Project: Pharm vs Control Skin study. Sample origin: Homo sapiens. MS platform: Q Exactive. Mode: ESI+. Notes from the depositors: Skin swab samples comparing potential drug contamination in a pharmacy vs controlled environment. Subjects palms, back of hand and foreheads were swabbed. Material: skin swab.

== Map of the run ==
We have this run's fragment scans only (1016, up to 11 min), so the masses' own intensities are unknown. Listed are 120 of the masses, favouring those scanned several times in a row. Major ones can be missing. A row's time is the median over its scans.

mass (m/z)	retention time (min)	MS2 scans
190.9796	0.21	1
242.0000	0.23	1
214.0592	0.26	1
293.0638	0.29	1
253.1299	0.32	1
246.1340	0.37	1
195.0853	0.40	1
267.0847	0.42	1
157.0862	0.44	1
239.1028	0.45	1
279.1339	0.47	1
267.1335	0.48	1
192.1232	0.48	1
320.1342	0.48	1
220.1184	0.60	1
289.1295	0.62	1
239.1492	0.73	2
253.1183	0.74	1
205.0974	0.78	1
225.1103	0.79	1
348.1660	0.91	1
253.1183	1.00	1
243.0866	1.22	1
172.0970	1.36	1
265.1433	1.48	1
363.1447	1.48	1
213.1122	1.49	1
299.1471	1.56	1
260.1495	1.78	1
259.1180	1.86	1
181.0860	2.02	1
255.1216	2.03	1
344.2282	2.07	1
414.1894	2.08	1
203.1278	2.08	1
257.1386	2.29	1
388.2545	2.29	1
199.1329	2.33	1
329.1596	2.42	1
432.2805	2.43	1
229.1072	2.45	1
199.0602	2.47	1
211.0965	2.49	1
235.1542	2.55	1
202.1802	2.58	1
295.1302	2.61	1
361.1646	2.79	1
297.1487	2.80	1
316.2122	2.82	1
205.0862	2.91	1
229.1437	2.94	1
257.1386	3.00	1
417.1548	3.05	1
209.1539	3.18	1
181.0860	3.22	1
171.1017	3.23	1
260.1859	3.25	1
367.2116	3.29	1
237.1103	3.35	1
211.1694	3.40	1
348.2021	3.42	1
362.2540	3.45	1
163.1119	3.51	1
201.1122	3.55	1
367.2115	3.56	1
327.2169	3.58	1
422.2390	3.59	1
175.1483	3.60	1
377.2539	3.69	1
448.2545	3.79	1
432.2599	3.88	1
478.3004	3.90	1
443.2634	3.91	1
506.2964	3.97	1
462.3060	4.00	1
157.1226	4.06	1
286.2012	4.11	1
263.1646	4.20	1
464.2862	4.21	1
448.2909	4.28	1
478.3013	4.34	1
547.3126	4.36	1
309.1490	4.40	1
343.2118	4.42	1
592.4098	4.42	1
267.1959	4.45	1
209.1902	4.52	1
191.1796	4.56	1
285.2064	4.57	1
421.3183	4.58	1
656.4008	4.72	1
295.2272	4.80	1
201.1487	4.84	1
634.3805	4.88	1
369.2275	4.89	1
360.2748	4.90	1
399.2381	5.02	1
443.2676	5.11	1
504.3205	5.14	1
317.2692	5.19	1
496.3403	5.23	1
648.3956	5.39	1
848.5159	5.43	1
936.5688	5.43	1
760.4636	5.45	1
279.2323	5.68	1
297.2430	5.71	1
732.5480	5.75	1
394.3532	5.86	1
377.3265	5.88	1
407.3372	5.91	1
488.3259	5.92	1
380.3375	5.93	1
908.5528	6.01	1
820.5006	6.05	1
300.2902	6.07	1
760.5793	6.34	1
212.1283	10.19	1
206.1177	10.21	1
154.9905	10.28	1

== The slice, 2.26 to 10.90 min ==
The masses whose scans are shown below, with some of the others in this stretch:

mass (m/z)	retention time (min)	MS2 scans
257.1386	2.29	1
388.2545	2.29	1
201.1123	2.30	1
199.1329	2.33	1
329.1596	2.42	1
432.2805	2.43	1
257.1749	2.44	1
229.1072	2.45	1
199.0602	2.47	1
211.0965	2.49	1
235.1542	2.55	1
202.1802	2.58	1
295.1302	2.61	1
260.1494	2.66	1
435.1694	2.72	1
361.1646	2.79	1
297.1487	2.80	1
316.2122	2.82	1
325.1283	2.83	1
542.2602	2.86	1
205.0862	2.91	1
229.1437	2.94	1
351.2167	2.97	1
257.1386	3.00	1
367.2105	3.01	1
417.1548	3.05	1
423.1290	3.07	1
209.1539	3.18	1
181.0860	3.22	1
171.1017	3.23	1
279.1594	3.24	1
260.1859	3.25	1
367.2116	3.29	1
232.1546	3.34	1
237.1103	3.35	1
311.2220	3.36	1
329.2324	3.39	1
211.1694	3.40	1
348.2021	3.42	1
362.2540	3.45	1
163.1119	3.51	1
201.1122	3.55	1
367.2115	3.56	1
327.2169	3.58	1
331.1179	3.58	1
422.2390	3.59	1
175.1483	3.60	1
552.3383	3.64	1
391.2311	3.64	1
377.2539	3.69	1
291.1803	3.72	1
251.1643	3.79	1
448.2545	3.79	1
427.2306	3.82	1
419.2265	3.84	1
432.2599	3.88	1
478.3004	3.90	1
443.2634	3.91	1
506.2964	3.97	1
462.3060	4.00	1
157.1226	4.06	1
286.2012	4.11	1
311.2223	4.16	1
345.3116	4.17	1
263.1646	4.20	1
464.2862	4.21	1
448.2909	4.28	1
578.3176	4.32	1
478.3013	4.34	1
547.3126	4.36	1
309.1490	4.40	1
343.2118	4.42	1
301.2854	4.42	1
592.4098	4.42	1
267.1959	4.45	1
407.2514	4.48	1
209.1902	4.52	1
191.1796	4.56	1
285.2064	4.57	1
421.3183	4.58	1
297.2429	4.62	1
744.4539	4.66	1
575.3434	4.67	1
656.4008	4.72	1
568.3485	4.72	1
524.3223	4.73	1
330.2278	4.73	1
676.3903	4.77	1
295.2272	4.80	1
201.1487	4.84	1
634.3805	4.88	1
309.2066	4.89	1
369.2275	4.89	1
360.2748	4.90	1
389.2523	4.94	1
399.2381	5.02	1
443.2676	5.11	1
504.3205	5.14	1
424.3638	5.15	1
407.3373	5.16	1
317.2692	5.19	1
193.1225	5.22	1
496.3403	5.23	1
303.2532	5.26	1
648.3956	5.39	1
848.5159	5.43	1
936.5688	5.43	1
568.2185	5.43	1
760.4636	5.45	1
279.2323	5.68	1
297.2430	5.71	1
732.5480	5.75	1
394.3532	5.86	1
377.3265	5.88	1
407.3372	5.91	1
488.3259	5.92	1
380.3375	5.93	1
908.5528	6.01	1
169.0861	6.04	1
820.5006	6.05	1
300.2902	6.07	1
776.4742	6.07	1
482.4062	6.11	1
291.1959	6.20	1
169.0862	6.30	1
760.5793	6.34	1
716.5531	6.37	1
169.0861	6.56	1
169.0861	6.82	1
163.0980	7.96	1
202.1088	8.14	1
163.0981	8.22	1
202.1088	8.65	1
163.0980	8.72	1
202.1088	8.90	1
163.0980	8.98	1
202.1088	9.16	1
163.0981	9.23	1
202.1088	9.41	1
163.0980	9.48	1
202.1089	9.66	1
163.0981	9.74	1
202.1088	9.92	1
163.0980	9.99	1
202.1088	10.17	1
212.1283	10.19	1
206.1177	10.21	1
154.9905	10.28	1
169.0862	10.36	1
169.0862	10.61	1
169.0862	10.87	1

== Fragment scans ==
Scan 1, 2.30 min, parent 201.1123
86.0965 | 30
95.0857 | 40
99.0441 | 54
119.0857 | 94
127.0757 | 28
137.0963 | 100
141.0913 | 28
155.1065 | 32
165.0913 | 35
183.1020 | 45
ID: Losses from the precursor: H2O to 183.1020, 2 H2O to 165.0913, CH2O2 to 155.1065, CH2O2 + H2O to 137.0963. Fragments with one fitting formula: 155.1065 C9H15O2+, 141.0913 C8H13O2+, 137.0963 C9H13O+, 127.0757 C7H11O2+, 99.0441 C5H7O2+, 95.0857 C7H11+.

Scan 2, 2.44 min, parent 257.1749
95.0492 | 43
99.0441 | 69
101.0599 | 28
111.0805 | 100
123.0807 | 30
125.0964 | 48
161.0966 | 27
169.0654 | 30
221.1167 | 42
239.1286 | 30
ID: Ion formula probably C14H25O4+.
Fragment ions: 161.0966: C11H13O+ | 125.0964: C8H13O+ | 111.0805: C7H11O+ | 101.0599: C5H9O2+ | 99.0441: C5H7O2+ | 95.0492: C6H7O+

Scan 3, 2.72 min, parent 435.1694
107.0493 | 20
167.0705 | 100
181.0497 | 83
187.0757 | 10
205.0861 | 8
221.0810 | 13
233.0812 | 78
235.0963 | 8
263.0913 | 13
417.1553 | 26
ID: Fragments with one fitting formula: 167.0705 C9H11O3+, 107.0493 C7H7O+.

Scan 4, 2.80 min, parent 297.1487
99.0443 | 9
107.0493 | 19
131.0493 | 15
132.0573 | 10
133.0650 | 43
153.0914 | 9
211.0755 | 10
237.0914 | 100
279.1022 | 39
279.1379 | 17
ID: C19H21O3+; most likely C19H20O3 as [M+H]+. No structure assigned.
Ranked candidates for C19H20O3 [M+H]+: Acerogenin L, O=C1CCCCc2ccc(cc2)Oc2cc(ccc2O)CC1, p=0.08 | Oc1ccc2cc1Oc1ccc(cc1)CCC(O)CCC=C2 (in silico), p=0.04 | none of these, p=0.88
Fragment ions: 279.1379: C19H19O2+ | 237.0914: C16H13O2+ | 211.0755: C14H11O2+ | 153.0914: C9H13O2+ | 133.0650: C9H9O+ | 131.0493: C9H7O+ | 107.0493: C7H7O+ | 99.0443: C5H7O2+

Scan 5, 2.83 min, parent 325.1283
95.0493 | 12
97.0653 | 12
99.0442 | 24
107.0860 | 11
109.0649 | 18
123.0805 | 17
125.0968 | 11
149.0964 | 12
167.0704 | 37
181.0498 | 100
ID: Ion formula probably C16H21O7+.
Fragment ions: 181.0498: C9H9O4+ | 167.0704: C9H11O3+ | 149.0964: C10H13O+ | 125.0968: C8H13O+ | 109.0649: C7H9O+ | 107.0860: C8H11+ | 99.0442: C5H7O2+ | 97.0653: C6H9O+ | 95.0493: C6H7O+

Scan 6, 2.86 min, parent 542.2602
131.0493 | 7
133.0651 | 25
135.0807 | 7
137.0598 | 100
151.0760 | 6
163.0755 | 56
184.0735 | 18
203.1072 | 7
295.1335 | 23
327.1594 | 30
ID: Tentatively Secoisolariciresinol monoglucoside, COc1cc(CC(CO)C(COC2OC(CO)C(O)C(O)C2O)Cc2ccc(O)c(OC)c2)ccc1O or a related isomer (C26H36O11, [M+NH4]+). Likely class: Lignan glycosides.
Fragment ions: 295.1335: C19H19O3+ | 203.1072: C13H15O2+ | 163.0755: C10H11O2+ | 151.0760: C9H11O2+ | 137.0598: C8H9O2+ | 135.0807: C9H11O+ | 133.0651: C9H9O+ | 131.0493: C9H7O+

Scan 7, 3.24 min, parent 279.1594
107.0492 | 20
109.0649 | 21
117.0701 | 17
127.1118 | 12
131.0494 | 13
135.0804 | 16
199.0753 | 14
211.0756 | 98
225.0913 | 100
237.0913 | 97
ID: C16H23O4+; most likely C16H22O4 as [M+H]+. No structure assigned. Much of the strong signal is not assigned to this ion.

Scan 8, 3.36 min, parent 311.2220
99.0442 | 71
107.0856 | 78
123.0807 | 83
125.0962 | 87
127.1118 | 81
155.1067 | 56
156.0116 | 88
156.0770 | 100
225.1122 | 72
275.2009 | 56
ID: Composition C18H31O4+; not identified further.
Fragment ions: 275.2009: C18H27O2+ | 225.1122: C12H17O4+ | 155.1067: C9H15O2+ | 127.1118: C8H15O+ | 125.0962: C8H13O+ | 107.0856: C8H11+ | 99.0442: C5H7O2+

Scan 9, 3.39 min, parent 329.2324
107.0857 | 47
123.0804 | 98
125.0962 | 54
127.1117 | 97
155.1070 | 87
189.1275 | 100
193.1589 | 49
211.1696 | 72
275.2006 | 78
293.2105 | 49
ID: Composition C18H33O5+; not identified further.
Fragment ions: 275.2006: C18H27O2+ | 211.1696: C13H23O2+ | 193.1589: C13H21O+ | 155.1070: C9H15O2+ | 127.1117: C8H15O+ | 125.0962: C8H13O+ | 107.0857: C8H11+

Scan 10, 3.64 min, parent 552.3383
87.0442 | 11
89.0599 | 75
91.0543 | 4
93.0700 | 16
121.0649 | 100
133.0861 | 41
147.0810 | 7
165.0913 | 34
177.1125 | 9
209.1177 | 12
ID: Likely OCCOCCOCCOCCOCCOCCOCCOCCOCCOCCOc1ccccc1 (C26H46O11, [M+NH4]+). Likely class: Phenol ethers.
Ranked candidates for C26H46O11 [M+NH4]+: OCCOCCOCCOCCOCCOCCOCCOCCOCCOCCOc1ccccc1, p=0.74 | none of these, p=0.26
Fragment ions: 209.1177: C12H17O3+ (*CCOCCOCCOc1ccccc1) | 177.1125: C8H17O4+ (*CCOCCOCCOCCO) | 165.0913: C10H13O2+ (*CCOCCOc1ccccc1) | 147.0810: C10H11O+ | 133.0861: C6H13O3+ (*CCOCCOCCO) | 121.0649: C8H9O+ (*CCOc1ccccc1) | 93.0700: C7H9+ | 89.0599: C4H9O2+ (*CCOCCO) | 87.0442: C4H7O2+

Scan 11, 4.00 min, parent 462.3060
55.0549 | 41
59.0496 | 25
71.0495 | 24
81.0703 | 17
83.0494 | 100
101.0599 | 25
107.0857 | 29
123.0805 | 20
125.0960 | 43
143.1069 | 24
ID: Fragments with one fitting formula: 143.1069 C8H15O2+, 125.0960 C8H13O+, 107.0857 C8H11+, 101.0599 C5H9O2+, 83.0494 C5H7O+, 81.0703 C6H9+, 71.0495 C4H7O+, 59.0496 C3H7O+.

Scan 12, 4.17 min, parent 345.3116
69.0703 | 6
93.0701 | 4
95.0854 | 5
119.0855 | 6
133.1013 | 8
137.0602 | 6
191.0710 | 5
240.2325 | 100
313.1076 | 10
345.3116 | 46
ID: C19H41N2O3+; most likely C19H40N2O3 as [M+H]+. No structure assigned.
Ranked candidates for C19H40N2O3 [M+H]+: N-[2-[bis(2-hydroxyethyl)amino]ethyl]tridecanamide, CCCCCCCCCCCCC(=O)NCCN(CCO)CCO, p=0.16 | N-[3-[bis(2-hydroxyethyl)amino]propyl]dodecanamide, CCCCCCCCCCCC(=O)NCCCN(CCO)CCO, p=0.07 | none of these, p=0.77
Fragment ions: 345.3116: C19H41N2O3+ precursor | 240.2325: C15H30NO+ | 137.0602: C8H9O2+ | 133.1013: C10H13+ | 119.0855: C9H11+ | 95.0854: C7H11+ | 93.0701: C7H9+ | 69.0703: C5H9+

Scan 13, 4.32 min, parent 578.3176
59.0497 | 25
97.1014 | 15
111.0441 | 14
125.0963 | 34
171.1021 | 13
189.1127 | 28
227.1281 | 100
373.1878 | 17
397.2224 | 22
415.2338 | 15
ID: Ion formula probably C27H48NO12+.
Fragment ions: 415.2338: C21H35O8+ | 397.2224: C21H33O7+ | 227.1281: C12H19O4+ | 189.1127: C9H17O4+ | 171.1021: C9H15O3+ | 125.0963: C8H13O+ | 111.0441: C6H7O2+ | 97.1014: C7H13+ | 59.0497: C3H7O+

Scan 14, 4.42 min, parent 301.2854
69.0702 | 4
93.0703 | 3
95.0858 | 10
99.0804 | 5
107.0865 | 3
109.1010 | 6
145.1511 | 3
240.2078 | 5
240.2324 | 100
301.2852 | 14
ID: Likely lauramidopropyl dimethylamine oxide, CCCCCCCCCCCC(=O)NCCC[N+](C)(C)[O-] or a close isomer (C17H36N2O2, [M+H]+). Likely class: Fatty Acyls.
Fragment ions: 301.2852: C17H37N2O2+ precursor | 240.2324: C15H30NO+ | 109.1010: C8H13+ | 99.0804: C6H11O+ | 95.0858: C7H11+

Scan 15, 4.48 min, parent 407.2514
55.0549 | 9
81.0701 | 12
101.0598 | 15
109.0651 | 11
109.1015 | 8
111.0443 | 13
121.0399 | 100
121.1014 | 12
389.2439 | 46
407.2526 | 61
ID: Fragments with one fitting formula: 121.1014 C9H13+, 111.0443 C6H7O2+, 109.1015 C8H13+, 109.0651 C7H9O+, 101.0598 C5H9O2+, 81.0701 C6H9+.

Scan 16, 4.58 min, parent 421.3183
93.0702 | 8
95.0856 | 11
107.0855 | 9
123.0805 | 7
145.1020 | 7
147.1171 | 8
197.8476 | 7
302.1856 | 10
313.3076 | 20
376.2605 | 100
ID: Losses from the precursor: C2H7N to 376.2605. Fragments with one fitting formula: 147.1171 C11H15+, 107.0855 C8H11+, 95.0856 C7H11+, 93.0702 C7H9+. Formula candidates: C23H41N4O3+, score 0.13.

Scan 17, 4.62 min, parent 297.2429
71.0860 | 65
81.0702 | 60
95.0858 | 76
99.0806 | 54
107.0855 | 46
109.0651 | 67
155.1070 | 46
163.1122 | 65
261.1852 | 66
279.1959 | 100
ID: Composition C18H33O3+; not identified further.
Fragment ions: 163.1122: C11H15O+ | 155.1070: C9H15O2+ | 109.0651: C7H9O+ | 107.0855: C8H11+ | 99.0806: C6H11O+ | 95.0858: C7H11+ | 81.0702: C6H9+ | 71.0860: C5H11+

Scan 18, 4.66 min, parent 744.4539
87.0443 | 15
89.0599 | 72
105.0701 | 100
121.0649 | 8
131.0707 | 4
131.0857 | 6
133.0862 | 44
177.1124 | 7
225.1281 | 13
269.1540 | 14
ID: C38H66NO13+; most likely C38H62O13 as [M+NH4]+. No structure assigned.
Fragment ions: 269.1540: C18H21O2+ | 225.1281: C16H17O+ | 177.1124: C8H17O4+ | 133.0862: C6H13O3+ | 131.0857: C10H11+ | 131.0707: C6H11O3+ | 121.0649: C8H9O+ | 105.0701: C8H9+ | 89.0599: C4H9O2+ | 87.0443: C4H7O2+

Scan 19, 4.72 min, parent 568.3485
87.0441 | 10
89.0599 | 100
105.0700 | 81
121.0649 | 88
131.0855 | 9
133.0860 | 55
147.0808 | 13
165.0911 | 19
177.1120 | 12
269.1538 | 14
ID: C30H50NO9+; most likely C30H46O9 as [M+NH4]+. No structure assigned.
Ranked candidates for C30H46O9 [M+NH4]+: CC(c1ccccc1)c1ccc(OCCOCCOCCOCCOCCOCCOCCOCCO)cc1 (in silico), p=0.10 | none of these, p=0.90
Fragment ions: 269.1538: C18H21O2+ | 177.1120: C8H17O4+ | 165.0911: C10H13O2+ | 147.0808: C10H11O+ | 133.0860: C6H13O3+ | 131.0855: C10H11+ | 121.0649: C8H9O+ | 105.0700: C8H9+ | 89.0599: C4H9O2+ | 87.0441: C4H7O2+

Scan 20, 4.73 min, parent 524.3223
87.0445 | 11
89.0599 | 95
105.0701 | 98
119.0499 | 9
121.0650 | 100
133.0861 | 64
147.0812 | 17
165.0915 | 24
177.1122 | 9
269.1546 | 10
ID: Ion formula probably C28H46NO8+.
Fragment ions: 269.1546: C18H21O2+ | 165.0915: C10H13O2+ | 147.0812: C10H11O+ | 121.0650: C8H9O+ | 119.0499: C8H7O+ | 105.0701: C8H9+ | 87.0445: C4H7O2+

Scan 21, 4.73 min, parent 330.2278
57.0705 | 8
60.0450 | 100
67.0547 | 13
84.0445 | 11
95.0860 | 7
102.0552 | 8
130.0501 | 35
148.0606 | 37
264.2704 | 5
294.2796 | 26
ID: Tentatively glutamate dodecanoic acid, CCCCCCCCCCCC(=O)NC(CCC(=O)O)C(=O)O or a related isomer (C17H31NO5, [M+H]+). Likely class: Carboxylic acids and derivatives.
Fragment ions: 148.0606: C5H10NO4+ | 130.0501: C5H8NO3+ | 102.0552: C4H8NO2+ | 95.0860: C7H11+ | 84.0445: C4H6NO+ | 67.0547: C5H7+ | 60.0450: C2H6NO+ | 57.0705: C4H9+

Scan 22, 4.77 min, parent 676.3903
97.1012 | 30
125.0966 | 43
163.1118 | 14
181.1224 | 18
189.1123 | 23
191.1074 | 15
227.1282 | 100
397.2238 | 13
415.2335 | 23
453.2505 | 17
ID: Fragments with one fitting formula: 163.1118 C11H15O+, 125.0966 C8H13O+, 97.1012 C7H13+.

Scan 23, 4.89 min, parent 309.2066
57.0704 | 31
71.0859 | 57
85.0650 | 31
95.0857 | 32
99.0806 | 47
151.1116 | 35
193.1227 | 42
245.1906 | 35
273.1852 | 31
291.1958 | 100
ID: Tentatively the lipid FA 18:4;O2 (C18H28O4, [M+H]+).
Fragment ions: 291.1958: C18H27O3+ | 273.1852: C18H25O2+ | 245.1906: C17H25O+ | 193.1227: C12H17O2+ | 151.1116: C10H15O+ | 99.0806: C6H11O+ | 95.0857: C7H11+ | 85.0650: C5H9O+ | 71.0859: C5H11+ | 57.0704: C4H9+

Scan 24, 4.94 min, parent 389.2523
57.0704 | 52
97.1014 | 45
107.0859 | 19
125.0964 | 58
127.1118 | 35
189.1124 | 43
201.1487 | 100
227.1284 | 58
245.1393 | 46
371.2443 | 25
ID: Ion formula probably C20H37O7+.
Fragment ions: 371.2443: C20H35O6+ | 245.1393: C12H21O5+ | 227.1284: C12H19O4+ | 201.1487: C11H21O3+ | 189.1124: C9H17O4+ | 127.1118: C8H15O+ | 125.0964: C8H13O+ | 107.0859: C8H11+ | 97.1014: C7H13+ | 57.0704: C4H9+

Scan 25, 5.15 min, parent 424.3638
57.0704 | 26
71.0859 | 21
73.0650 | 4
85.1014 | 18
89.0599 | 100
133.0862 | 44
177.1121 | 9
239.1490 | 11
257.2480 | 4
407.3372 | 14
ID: Tentatively Laureth-5, CCCCCCCCCCCCOCCOCCOCCOCCOCCO or a related isomer (C22H46O6, [M+NH4]+). Likely class: Organooxygen compounds.
Fragment ions: 407.3372: C22H47O6+ | 239.1490: C10H23O6+ | 85.1014: C6H13+ | 73.0650: C4H9O+ | 71.0859: C5H11+ | 57.0704: C4H9+

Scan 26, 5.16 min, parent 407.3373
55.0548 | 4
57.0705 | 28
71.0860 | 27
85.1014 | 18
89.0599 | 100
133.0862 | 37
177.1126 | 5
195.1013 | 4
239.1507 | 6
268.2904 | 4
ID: Appears at about the same time as scan 25, and the two masses fit one molecule, C22H46O6, as [M+NH4]+ there and [M+H]+ here. Tentative: Laureth-5 (C22H46O6, [M+H]+), CCCCCCCCCCCCOCCOCCOCCOCCOCCO, or a close isomer. The spectrum does not place double bonds or branches. Class: Organic oxygen compounds > Organooxygen compounds.
Fragment ions: 85.1014: C6H13+ | 71.0860: C5H11+ | 57.0705: C4H9+

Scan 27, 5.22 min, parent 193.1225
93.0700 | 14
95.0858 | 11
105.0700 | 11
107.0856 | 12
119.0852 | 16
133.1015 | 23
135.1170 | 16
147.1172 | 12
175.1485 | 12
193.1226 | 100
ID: Composition C12H17O2+; not identified further.
Fragment ions: 193.1226: C12H17O2+ precursor | 147.1172: C11H15+ | 135.1170: C10H15+ | 133.1015: C10H13+ | 119.0852: C9H11+ | 107.0856: C8H11+ | 105.0700: C8H9+ | 95.0858: C7H11+ | 93.0700: C7H9+

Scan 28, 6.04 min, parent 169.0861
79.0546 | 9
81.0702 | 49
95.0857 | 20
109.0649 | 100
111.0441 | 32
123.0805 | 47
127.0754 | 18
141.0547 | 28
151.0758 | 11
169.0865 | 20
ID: C9H13O3+; most likely C9H12O3 as [M+H]+. No structure assigned.
Ranked candidates for C9H12O3 [M+H]+: 3-methyl-2-(3-oxobutyl)-2H-furan-5-one, CC(=O)CCC1OC(=O)C=C1C, p=0.24 | CC(=O)CCC1=C(C)COC1=O (in silico), p=0.08 | 3,5-dimethyl-5-(2-oxopropyl)furan-2-one, CC(=O)CC1(C)C=C(C)C(=O)O1, p=0.05 | 2-(3-oxobutyl)cyclopentane-1,3-dione, CC(=O)CCC1C(=O)CCC1=O, p=0.03 | none of these, p=0.60
Fragment ions: 169.0865: C9H13O3+ precursor | 151.0758: C9H11O2+ | 141.0547: C7H9O3+ | 127.0754: C7H11O2+ | 111.0441: C6H7O2+ | 109.0649: C7H9O+ | 95.0857: C7H11+ | 81.0702: C6H9+ | 79.0546: C6H7+

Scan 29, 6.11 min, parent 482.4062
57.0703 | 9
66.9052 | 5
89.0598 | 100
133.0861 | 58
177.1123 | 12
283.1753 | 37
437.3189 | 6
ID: C25H56NO7+; most likely C25H52O7 as [M+NH4]+. No structure assigned. Likely class: Organooxygen compounds.
Ranked candidates for C25H52O7 [M+NH4]+: CCCCCCCCCCCCCOCCOCCOCCOCCOCCOCCO, p=0.28 | CCCCCCCCCCCC(C)OCCOCCOCCOCCOCCOCCO (in silico), p=0.06 | none of these, p=0.66
Fragment ions: 283.1753: C12H27O7+ | 57.0703: C4H9+

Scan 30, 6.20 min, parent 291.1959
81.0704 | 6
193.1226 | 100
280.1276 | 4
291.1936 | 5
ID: Composition C18H27O3+; not identified further.
Fragment ions: 291.1936: C18H27O3+ precursor | 193.1226: C12H17O2+ | 81.0704: C6H9+

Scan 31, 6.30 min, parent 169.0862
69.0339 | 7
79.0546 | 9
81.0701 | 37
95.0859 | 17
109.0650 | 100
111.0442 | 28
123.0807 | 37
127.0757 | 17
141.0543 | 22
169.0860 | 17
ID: C9H13O3+; most likely C9H12O3 as [M+H]+. No structure assigned.
Ranked candidates for C9H12O3 [M+H]+: 3-methyl-2-(3-oxobutyl)-2H-furan-5-one, CC(=O)CCC1OC(=O)C=C1C, p=0.24 | CC(=O)CCC1=C(C)COC1=O (in silico), p=0.08 | 3,5-dimethyl-5-(2-oxopropyl)furan-2-one, CC(=O)CC1(C)C=C(C)C(=O)O1, p=0.05 | 2-(3-oxobutyl)cyclopentane-1,3-dione, CC(=O)CCC1C(=O)CCC1=O, p=0.03 | none of these, p=0.60
Fragment ions: 169.0860: C9H13O3+ precursor | 141.0543: C7H9O3+ | 127.0757: C7H11O2+ | 111.0442: C6H7O2+ | 109.0650: C7H9O+ | 95.0859: C7H11+ | 81.0701: C6H9+ | 79.0546: C6H7+ | 69.0339: C4H5O+

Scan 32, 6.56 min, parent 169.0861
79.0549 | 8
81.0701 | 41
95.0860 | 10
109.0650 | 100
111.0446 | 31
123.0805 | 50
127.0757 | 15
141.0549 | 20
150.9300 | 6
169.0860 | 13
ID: C9H13O3+; most likely C9H12O3 as [M+H]+. No structure assigned.
Ranked candidates for C9H12O3 [M+H]+: 3-methyl-2-(3-oxobutyl)-2H-furan-5-one, CC(=O)CCC1OC(=O)C=C1C, p=0.24 | CC(=O)CCC1=C(C)COC1=O (in silico), p=0.08 | 3,5-dimethyl-5-(2-oxopropyl)furan-2-one, CC(=O)CC1(C)C=C(C)C(=O)O1, p=0.05 | 2-(3-oxobutyl)cyclopentane-1,3-dione, CC(=O)CCC1C(=O)CCC1=O, p=0.03 | none of these, p=0.60
Fragment ions: 169.0860: C9H13O3+ precursor | 141.0549: C7H9O3+ | 127.0757: C7H11O2+ | 111.0446: C6H7O2+ | 109.0650: C7H9O+ | 95.0860: C7H11+ | 81.0701: C6H9+ | 79.0549: C6H7+

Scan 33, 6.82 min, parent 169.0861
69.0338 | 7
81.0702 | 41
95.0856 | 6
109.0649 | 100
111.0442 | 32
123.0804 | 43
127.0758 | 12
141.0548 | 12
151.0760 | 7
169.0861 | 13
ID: C9H13O3+; most likely C9H12O3 as [M+H]+. No structure assigned.
Ranked candidates for C9H12O3 [M+H]+: 3-methyl-2-(3-oxobutyl)-2H-furan-5-one, CC(=O)CCC1OC(=O)C=C1C, p=0.24 | CC(=O)CCC1=C(C)COC1=O (in silico), p=0.08 | 3,5-dimethyl-5-(2-oxopropyl)furan-2-one, CC(=O)CC1(C)C=C(C)C(=O)O1, p=0.05 | 2-(3-oxobutyl)cyclopentane-1,3-dione, CC(=O)CCC1C(=O)CCC1=O, p=0.03 | none of these, p=0.60
Fragment ions: 169.0861: C9H13O3+ precursor | 151.0760: C9H11O2+ | 141.0548: C7H9O3+ | 127.0758: C7H11O2+ | 111.0442: C6H7O2+ | 109.0649: C7H9O+ | 95.0856: C7H11+ | 81.0702: C6H9+ | 69.0338: C4H5O+

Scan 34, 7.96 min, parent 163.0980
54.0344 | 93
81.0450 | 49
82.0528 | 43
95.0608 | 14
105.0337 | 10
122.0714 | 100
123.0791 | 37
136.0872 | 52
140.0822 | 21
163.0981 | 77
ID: Composition C8H11N4+; not identified further.
Fragment ions: 163.0981: C8H11N4+ precursor | 136.0872: C7H10N3+ | 122.0714: C6H8N3+ | 95.0608: C5H7N2+ | 81.0450: C4H5N2+ | 54.0344: C3H4N+

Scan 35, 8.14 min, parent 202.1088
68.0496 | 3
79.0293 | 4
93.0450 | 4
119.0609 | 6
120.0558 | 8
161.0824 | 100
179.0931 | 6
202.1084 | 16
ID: Composition C10H12N5+; not identified further.
Fragment ions: 202.1084: C10H12N5+ precursor | 161.0824: C8H9N4+ | 120.0558: C6H6N3+ | 119.0609: C7H7N2+ | 93.0450: C5H5N2+ | 79.0293: C4H3N2+

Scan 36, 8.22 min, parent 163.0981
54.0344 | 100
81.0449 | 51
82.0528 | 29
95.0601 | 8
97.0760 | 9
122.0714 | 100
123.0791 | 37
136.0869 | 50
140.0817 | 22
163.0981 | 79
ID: Composition C8H11N4+; not identified further.
Fragment ions: 163.0981: C8H11N4+ precursor | 136.0869: C7H10N3+ | 122.0714: C6H8N3+ | 97.0760: C5H9N2+ | 95.0601: C5H7N2+ | 81.0449: C4H5N2+ | 54.0344: C3H4N+

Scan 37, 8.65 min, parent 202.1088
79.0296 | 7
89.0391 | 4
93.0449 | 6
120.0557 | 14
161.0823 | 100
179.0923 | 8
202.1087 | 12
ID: Composition C10H12N5+; not identified further.
Fragment ions: 202.1087: C10H12N5+ precursor | 161.0823: C8H9N4+ | 120.0557: C6H6N3+ | 93.0449: C5H5N2+ | 89.0391: C7H5+ | 79.0296: C4H3N2+

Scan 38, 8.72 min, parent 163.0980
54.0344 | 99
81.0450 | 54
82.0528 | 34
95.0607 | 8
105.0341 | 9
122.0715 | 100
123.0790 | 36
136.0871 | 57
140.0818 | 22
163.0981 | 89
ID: Composition C8H11N4+; not identified further.
Fragment ions: 163.0981: C8H11N4+ precursor | 136.0871: C7H10N3+ | 122.0715: C6H8N3+ | 95.0607: C5H7N2+ | 81.0450: C4H5N2+ | 54.0344: C3H4N+

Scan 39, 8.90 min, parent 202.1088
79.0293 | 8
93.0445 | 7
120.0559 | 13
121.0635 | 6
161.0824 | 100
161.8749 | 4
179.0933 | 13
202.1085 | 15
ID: Composition C10H12N5+; not identified further.
Fragment ions: 202.1085: C10H12N5+ precursor | 161.0824: C8H9N4+ | 120.0559: C6H6N3+ | 93.0445: C5H5N2+ | 79.0293: C4H3N2+

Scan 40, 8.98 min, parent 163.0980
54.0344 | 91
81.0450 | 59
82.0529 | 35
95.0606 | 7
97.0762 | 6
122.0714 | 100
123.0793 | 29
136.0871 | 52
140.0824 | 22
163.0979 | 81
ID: Composition C8H11N4+; not identified further.
Fragment ions: 163.0979: C8H11N4+ precursor | 136.0871: C7H10N3+ | 122.0714: C6H8N3+ | 97.0762: C5H9N2+ | 95.0606: C5H7N2+ | 81.0450: C4H5N2+ | 54.0344: C3H4N+

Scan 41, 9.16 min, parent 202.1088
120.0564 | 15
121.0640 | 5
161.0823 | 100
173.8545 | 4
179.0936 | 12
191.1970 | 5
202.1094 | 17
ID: Composition C10H12N5+; not identified further.
Fragment ions: 202.1094: C10H12N5+ precursor | 161.0823: C8H9N4+ | 120.0564: C6H6N3+

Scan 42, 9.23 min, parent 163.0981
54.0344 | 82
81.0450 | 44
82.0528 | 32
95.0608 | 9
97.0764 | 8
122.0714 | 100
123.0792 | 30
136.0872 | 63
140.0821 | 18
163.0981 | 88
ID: Composition C8H11N4+; not identified further.
Fragment ions: 163.0981: C8H11N4+ precursor | 136.0872: C7H10N3+ | 122.0714: C6H8N3+ | 97.0764: C5H9N2+ | 95.0608: C5H7N2+ | 81.0450: C4H5N2+ | 54.0344: C3H4N+

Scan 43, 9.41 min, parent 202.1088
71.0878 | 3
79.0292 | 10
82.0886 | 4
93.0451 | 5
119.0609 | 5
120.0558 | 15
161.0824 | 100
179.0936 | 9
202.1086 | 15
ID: Composition C10H12N5+; not identified further.
Fragment ions: 202.1086: C10H12N5+ precursor | 161.0824: C8H9N4+ | 120.0558: C6H6N3+ | 119.0609: C7H7N2+ | 93.0451: C5H5N2+ | 79.0292: C4H3N2+

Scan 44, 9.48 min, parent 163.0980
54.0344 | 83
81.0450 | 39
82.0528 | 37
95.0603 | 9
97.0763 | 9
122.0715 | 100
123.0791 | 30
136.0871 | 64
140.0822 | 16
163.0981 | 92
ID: Composition C8H11N4+; not identified further.
Fragment ions: 163.0981: C8H11N4+ precursor | 136.0871: C7H10N3+ | 122.0715: C6H8N3+ | 97.0763: C5H9N2+ | 95.0603: C5H7N2+ | 81.0450: C4H5N2+ | 54.0344: C3H4N+

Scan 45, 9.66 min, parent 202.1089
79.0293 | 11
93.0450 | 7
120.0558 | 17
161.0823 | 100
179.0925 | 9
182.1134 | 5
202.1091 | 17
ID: Composition C10H12N5+; not identified further.
Fragment ions: 202.1091: C10H12N5+ precursor | 161.0823: C8H9N4+ | 120.0558: C6H6N3+ | 93.0450: C5H5N2+ | 79.0293: C4H3N2+

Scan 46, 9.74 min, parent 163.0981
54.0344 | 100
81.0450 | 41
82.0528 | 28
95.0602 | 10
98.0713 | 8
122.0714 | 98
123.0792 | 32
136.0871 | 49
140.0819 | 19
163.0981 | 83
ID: Composition C8H11N4+; not identified further.
Fragment ions: 163.0981: C8H11N4+ precursor | 136.0871: C7H10N3+ | 122.0714: C6H8N3+ | 98.0713: C4H8N3+ | 95.0602: C5H7N2+ | 81.0450: C4H5N2+ | 54.0344: C3H4N+

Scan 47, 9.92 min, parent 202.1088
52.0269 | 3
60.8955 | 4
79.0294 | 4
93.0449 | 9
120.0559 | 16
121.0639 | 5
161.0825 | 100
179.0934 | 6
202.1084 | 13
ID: Composition C10H12N5+; not identified further.
Fragment ions: 202.1084: C10H12N5+ precursor | 161.0825: C8H9N4+ | 120.0559: C6H6N3+ | 93.0449: C5H5N2+

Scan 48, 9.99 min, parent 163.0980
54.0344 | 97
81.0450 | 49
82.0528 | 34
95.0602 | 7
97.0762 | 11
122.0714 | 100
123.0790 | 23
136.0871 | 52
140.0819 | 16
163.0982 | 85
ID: Composition C8H11N4+; not identified further.
Fragment ions: 163.0982: C8H11N4+ precursor | 136.0871: C7H10N3+ | 122.0714: C6H8N3+ | 97.0762: C5H9N2+ | 95.0602: C5H7N2+ | 81.0450: C4H5N2+ | 54.0344: C3H4N+

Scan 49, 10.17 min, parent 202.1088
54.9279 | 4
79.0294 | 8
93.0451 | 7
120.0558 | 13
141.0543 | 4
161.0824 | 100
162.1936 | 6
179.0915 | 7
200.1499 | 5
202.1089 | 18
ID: Composition C10H12N5+; not identified further.
Fragment ions: 202.1089: C10H12N5+ precursor | 161.0824: C8H9N4+ | 120.0558: C6H6N3+ | 93.0451: C5H5N2+ | 79.0294: C4H3N2+

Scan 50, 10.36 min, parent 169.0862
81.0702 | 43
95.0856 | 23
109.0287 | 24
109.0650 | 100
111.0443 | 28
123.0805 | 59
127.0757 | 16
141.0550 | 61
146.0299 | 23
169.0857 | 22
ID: C9H13O3+; most likely C9H12O3 as [M+H]+. No structure assigned.
Ranked candidates for C9H12O3 [M+H]+: 3-methyl-2-(3-oxobutyl)-2H-furan-5-one, CC(=O)CCC1OC(=O)C=C1C, p=0.16 | CC(=O)CCC1=C(C)COC1=O (in silico), p=0.08 | 3,5-dimethyl-5-(2-oxopropyl)furan-2-one, CC(=O)CC1(C)C=C(C)C(=O)O1, p=0.05 | 2-(3-oxobutyl)cyclopentane-1,3-dione, CC(=O)CCC1C(=O)CCC1=O, p=0.03 | none of these, p=0.68
Fragment ions: 169.0857: C9H13O3+ precursor | 141.0550: C7H9O3+ | 127.0757: C7H11O2+ | 111.0443: C6H7O2+ | 109.0650: C7H9O+ | 109.0287: C6H5O2+ | 95.0856: C7H11+ | 81.0702: C6H9+

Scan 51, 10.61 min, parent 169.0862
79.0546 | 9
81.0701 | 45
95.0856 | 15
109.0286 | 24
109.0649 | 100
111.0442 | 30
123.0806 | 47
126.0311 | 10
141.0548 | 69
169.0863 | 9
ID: C9H13O3+; most likely C9H12O3 as [M+H]+. No structure assigned.
Ranked candidates for C9H12O3 [M+H]+: 3-methyl-2-(3-oxobutyl)-2H-furan-5-one, CC(=O)CCC1OC(=O)C=C1C, p=0.16 | CC(=O)CCC1=C(C)COC1=O (in silico), p=0.08 | 3,5-dimethyl-5-(2-oxopropyl)furan-2-one, CC(=O)CC1(C)C=C(C)C(=O)O1, p=0.05 | 2-(3-oxobutyl)cyclopentane-1,3-dione, CC(=O)CCC1C(=O)CCC1=O, p=0.03 | none of these, p=0.68
Fragment ions: 169.0863: C9H13O3+ precursor | 141.0548: C7H9O3+ | 126.0311: C6H6O3+• | 111.0442: C6H7O2+ | 109.0649: C7H9O+ | 109.0286: C6H5O2+ | 95.0856: C7H11+ | 81.0701: C6H9+ | 79.0546: C6H7+

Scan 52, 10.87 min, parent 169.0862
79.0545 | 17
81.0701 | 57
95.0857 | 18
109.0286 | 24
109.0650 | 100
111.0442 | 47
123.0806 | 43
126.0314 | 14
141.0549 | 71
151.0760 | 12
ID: C9H13O3+; most likely C9H12O3 as [M+H]+. No structure assigned.
Ranked candidates for C9H12O3 [M+H]+: 3-methyl-2-(3-oxobutyl)-2H-furan-5-one, CC(=O)CCC1OC(=O)C=C1C, p=0.16 | CC(=O)CCC1=C(C)COC1=O (in silico), p=0.08 | 3,5-dimethyl-5-(2-oxopropyl)furan-2-one, CC(=O)CC1(C)C=C(C)C(=O)O1, p=0.05 | 2-(3-oxobutyl)cyclopentane-1,3-dione, CC(=O)CCC1C(=O)CCC1=O, p=0.03 | none of these, p=0.68
Fragment ions: 151.0760: C9H11O2+ | 141.0549: C7H9O3+ | 126.0314: C6H6O3+• | 111.0442: C6H7O2+ | 109.0650: C7H9O+ | 109.0286: C6H5O2+ | 95.0857: C7H11+ | 81.0701: C6H9+ | 79.0545: C6H7+

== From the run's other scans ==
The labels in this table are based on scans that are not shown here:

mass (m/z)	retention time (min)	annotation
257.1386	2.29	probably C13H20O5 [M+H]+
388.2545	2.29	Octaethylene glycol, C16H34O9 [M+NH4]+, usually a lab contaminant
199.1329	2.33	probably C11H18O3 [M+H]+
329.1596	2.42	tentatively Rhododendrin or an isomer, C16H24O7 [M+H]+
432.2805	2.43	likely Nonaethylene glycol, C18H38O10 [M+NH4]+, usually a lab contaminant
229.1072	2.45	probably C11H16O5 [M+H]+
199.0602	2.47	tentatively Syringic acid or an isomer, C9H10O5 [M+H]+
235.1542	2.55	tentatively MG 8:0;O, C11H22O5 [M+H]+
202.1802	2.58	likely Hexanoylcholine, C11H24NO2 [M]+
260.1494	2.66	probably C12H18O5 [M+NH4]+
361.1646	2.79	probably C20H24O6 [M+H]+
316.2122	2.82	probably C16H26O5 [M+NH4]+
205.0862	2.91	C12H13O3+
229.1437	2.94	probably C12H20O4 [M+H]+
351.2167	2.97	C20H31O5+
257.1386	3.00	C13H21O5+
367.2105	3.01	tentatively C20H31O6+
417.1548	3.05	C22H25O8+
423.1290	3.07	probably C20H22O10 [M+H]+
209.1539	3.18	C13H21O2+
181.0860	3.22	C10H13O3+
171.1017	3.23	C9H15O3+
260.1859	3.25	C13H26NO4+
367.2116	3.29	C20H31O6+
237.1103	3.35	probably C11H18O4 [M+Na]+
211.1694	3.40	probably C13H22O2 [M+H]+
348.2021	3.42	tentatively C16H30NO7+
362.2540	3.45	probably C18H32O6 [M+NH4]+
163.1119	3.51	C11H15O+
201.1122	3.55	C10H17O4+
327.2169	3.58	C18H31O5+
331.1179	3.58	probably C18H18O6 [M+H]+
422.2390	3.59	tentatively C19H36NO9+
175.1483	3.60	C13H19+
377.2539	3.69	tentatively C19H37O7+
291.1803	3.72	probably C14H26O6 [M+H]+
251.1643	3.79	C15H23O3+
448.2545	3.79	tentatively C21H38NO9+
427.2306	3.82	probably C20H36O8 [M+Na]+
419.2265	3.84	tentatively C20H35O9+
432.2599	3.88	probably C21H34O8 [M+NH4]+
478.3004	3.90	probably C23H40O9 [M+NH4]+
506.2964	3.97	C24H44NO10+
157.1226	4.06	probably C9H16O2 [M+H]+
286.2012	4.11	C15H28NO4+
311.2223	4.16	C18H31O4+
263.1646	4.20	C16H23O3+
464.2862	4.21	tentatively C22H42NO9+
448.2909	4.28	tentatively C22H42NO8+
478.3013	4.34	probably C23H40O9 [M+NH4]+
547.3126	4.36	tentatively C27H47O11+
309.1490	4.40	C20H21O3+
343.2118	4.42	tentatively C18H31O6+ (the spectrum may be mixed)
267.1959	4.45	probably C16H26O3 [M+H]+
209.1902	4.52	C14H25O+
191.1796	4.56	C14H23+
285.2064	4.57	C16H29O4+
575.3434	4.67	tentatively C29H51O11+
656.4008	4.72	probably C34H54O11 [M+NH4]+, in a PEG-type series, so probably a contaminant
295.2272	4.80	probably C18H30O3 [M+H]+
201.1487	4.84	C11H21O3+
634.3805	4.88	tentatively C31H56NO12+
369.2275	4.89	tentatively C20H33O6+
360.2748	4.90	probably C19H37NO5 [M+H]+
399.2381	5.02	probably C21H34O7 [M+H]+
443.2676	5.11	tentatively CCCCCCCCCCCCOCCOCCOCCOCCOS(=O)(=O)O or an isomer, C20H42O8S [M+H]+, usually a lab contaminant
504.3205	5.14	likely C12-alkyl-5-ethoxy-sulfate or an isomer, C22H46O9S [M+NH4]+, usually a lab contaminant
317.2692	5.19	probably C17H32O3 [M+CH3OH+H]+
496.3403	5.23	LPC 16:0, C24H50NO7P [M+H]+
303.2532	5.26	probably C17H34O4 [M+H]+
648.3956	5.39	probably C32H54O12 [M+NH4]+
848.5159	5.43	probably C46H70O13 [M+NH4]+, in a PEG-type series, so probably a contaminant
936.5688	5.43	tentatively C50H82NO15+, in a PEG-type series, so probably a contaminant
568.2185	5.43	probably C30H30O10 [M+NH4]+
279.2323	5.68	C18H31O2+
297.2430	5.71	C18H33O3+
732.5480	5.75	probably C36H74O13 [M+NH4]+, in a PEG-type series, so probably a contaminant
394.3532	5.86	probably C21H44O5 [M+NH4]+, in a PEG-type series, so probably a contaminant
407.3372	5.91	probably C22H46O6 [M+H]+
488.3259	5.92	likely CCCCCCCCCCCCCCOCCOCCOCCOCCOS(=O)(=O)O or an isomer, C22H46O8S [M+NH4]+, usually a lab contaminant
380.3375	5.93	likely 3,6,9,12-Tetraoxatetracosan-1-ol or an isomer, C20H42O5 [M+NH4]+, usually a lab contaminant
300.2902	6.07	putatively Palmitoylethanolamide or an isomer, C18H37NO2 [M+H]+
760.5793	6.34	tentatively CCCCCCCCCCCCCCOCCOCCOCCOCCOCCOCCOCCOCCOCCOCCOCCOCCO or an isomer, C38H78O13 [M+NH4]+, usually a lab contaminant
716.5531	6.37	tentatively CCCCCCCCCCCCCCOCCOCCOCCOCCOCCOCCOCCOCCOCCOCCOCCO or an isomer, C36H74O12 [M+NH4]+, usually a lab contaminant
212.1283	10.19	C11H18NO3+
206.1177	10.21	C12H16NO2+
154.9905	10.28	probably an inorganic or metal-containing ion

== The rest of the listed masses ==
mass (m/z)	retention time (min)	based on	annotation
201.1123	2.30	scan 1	not assigned
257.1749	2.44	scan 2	tentatively C14H25O4+
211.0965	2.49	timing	probably [M+H-H2O]+ of the molecule that gives 229.1072 (C11H16O5)
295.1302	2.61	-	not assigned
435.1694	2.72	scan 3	not assigned
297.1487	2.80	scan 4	probably C19H20O3 [M+H]+
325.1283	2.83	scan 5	tentatively C16H21O7+
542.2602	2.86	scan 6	tentatively Secoisolariciresinol monoglucoside or an isomer, C26H36O11 [M+NH4]+
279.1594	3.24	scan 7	probably C16H22O4 [M+H]+ (the spectrum may be mixed)
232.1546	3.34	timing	probably [M+NH4]+ of the molecule that gives 237.1103 (C11H18O4)
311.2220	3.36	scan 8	C18H31O4+
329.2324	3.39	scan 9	C18H33O5+
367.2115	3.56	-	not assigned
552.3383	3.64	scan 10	likely OCCOCCOCCOCCOCCOCCOCCOCCOCCOCCOc1ccccc1, C26H46O11 [M+NH4]+, usually a lab contaminant
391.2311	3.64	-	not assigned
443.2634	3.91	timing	probably [M+H-H2O]+ of the molecule that gives 478.3004 (C23H40O9)
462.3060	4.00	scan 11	not assigned
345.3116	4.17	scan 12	probably C19H40N2O3 [M+H]+
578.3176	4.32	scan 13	tentatively C27H48NO12+
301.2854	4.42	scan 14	likely lauramidopropyl dimethylamine oxide or an isomer, C17H36N2O2 [M+H]+, usually a lab contaminant
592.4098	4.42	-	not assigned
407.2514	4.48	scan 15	not assigned
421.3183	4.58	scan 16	not assigned
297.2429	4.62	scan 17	C18H33O3+
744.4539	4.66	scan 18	probably C38H62O13 [M+NH4]+, in a PEG-type series, so probably a contaminant
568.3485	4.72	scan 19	probably C30H46O9 [M+NH4]+, in a PEG-type series, so probably a contaminant
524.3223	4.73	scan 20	tentatively C28H46NO8+, in a PEG-type series, so probably a contaminant
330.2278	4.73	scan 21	tentatively glutamate dodecanoic acid or an isomer, C17H31NO5 [M+H]+
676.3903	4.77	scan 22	not assigned
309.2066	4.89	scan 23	tentatively FA 18:4;O2, C18H28O4 [M+H]+
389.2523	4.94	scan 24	tentatively C20H37O7+
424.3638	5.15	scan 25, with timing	probably [M+NH4]+ of the molecule that gives 407.3373 (tentatively Laureth-5 or an isomer), usually a lab contaminant
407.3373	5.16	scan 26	tentatively Laureth-5 or an isomer, C22H46O6 [M+H]+, usually a lab contaminant
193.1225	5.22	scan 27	C12H17O2+
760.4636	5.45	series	probably an ethoxylated polymer, one of a series with steps of C2H4O
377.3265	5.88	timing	probably [M+H]+ of the molecule that gives 394.3532 (C21H44O5), in a PEG-type series, so probably a contaminant
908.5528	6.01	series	probably an ethoxylated polymer, one of a series with steps of C2H4O
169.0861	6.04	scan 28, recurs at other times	probably C9H12O3 [M+H]+ (perhaps background, or a peak's tail)
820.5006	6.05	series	probably an ethoxylated polymer, one of a series with steps of C2H4O
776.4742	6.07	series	probably an ethoxylated polymer, one of a series with steps of C2H4O
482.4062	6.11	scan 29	probably C25H52O7 [M+NH4]+, in a PEG-type series, so probably a contaminant
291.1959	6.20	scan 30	C18H27O3+
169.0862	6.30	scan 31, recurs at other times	probably C9H12O3 [M+H]+ (perhaps background, or a peak's tail)
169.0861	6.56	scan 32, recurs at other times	probably C9H12O3 [M+H]+ (perhaps background, or a peak's tail)
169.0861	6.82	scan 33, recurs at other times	probably C9H12O3 [M+H]+ (perhaps background, or a peak's tail)
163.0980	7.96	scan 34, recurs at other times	C8H11N4+ (perhaps background, or a peak's tail)
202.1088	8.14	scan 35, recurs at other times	C10H12N5+ (perhaps background, or a peak's tail)
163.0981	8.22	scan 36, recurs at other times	C8H11N4+ (perhaps background, or a peak's tail)
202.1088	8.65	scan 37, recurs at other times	C10H12N5+ (perhaps background, or a peak's tail)
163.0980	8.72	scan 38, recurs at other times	C8H11N4+ (perhaps background, or a peak's tail)
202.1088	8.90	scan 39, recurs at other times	C10H12N5+ (perhaps background, or a peak's tail)
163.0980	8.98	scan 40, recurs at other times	C8H11N4+ (perhaps background, or a peak's tail)
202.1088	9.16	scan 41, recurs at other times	C10H12N5+ (perhaps background, or a peak's tail)
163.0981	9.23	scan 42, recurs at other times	C8H11N4+ (perhaps background, or a peak's tail)
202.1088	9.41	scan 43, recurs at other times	C10H12N5+ (perhaps background, or a peak's tail)
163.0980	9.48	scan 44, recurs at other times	C8H11N4+ (perhaps background, or a peak's tail)
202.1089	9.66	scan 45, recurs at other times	C10H12N5+ (perhaps background, or a peak's tail)
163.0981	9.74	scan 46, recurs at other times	C8H11N4+ (perhaps background, or a peak's tail)
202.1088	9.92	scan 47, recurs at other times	C10H12N5+ (perhaps background, or a peak's tail)
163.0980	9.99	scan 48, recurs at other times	C8H11N4+ (perhaps background, or a peak's tail)
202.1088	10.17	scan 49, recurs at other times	C10H12N5+ (perhaps background, or a peak's tail)
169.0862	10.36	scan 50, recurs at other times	probably C9H12O3 [M+H]+ (perhaps background, or a peak's tail)
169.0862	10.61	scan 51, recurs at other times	probably C9H12O3 [M+H]+ (perhaps background, or a peak's tail)
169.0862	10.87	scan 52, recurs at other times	probably C9H12O3 [M+H]+ (perhaps background, or a peak's tail)

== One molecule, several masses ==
- At 2.45 min, 2 masses probably come from one molecule, C11H16O5: 229.1072 [M+H]+ and 211.0965 [M+H-H2O]+.
- At 3.35 min, 2 masses probably come from one molecule, C11H18O4: 237.1103 [M+Na]+ and 232.1546 [M+NH4]+.
- At 3.90 min, 2 masses probably come from one molecule, C23H40O9: 478.3004 [M+NH4]+ and 443.2634 [M+H-H2O]+.
- At 5.16 min, 2 masses probably come from one molecule, tentatively Laureth-5 or an isomer (C22H46O6), usually a lab contaminant: 407.3373 [M+H]+ and 424.3638 [M+NH4]+.
- At 5.86 min, 2 masses probably come from one molecule, C21H44O5, in a PEG-type series, so probably a contaminant: 394.3532 [M+NH4]+ and 377.3265 [M+H]+.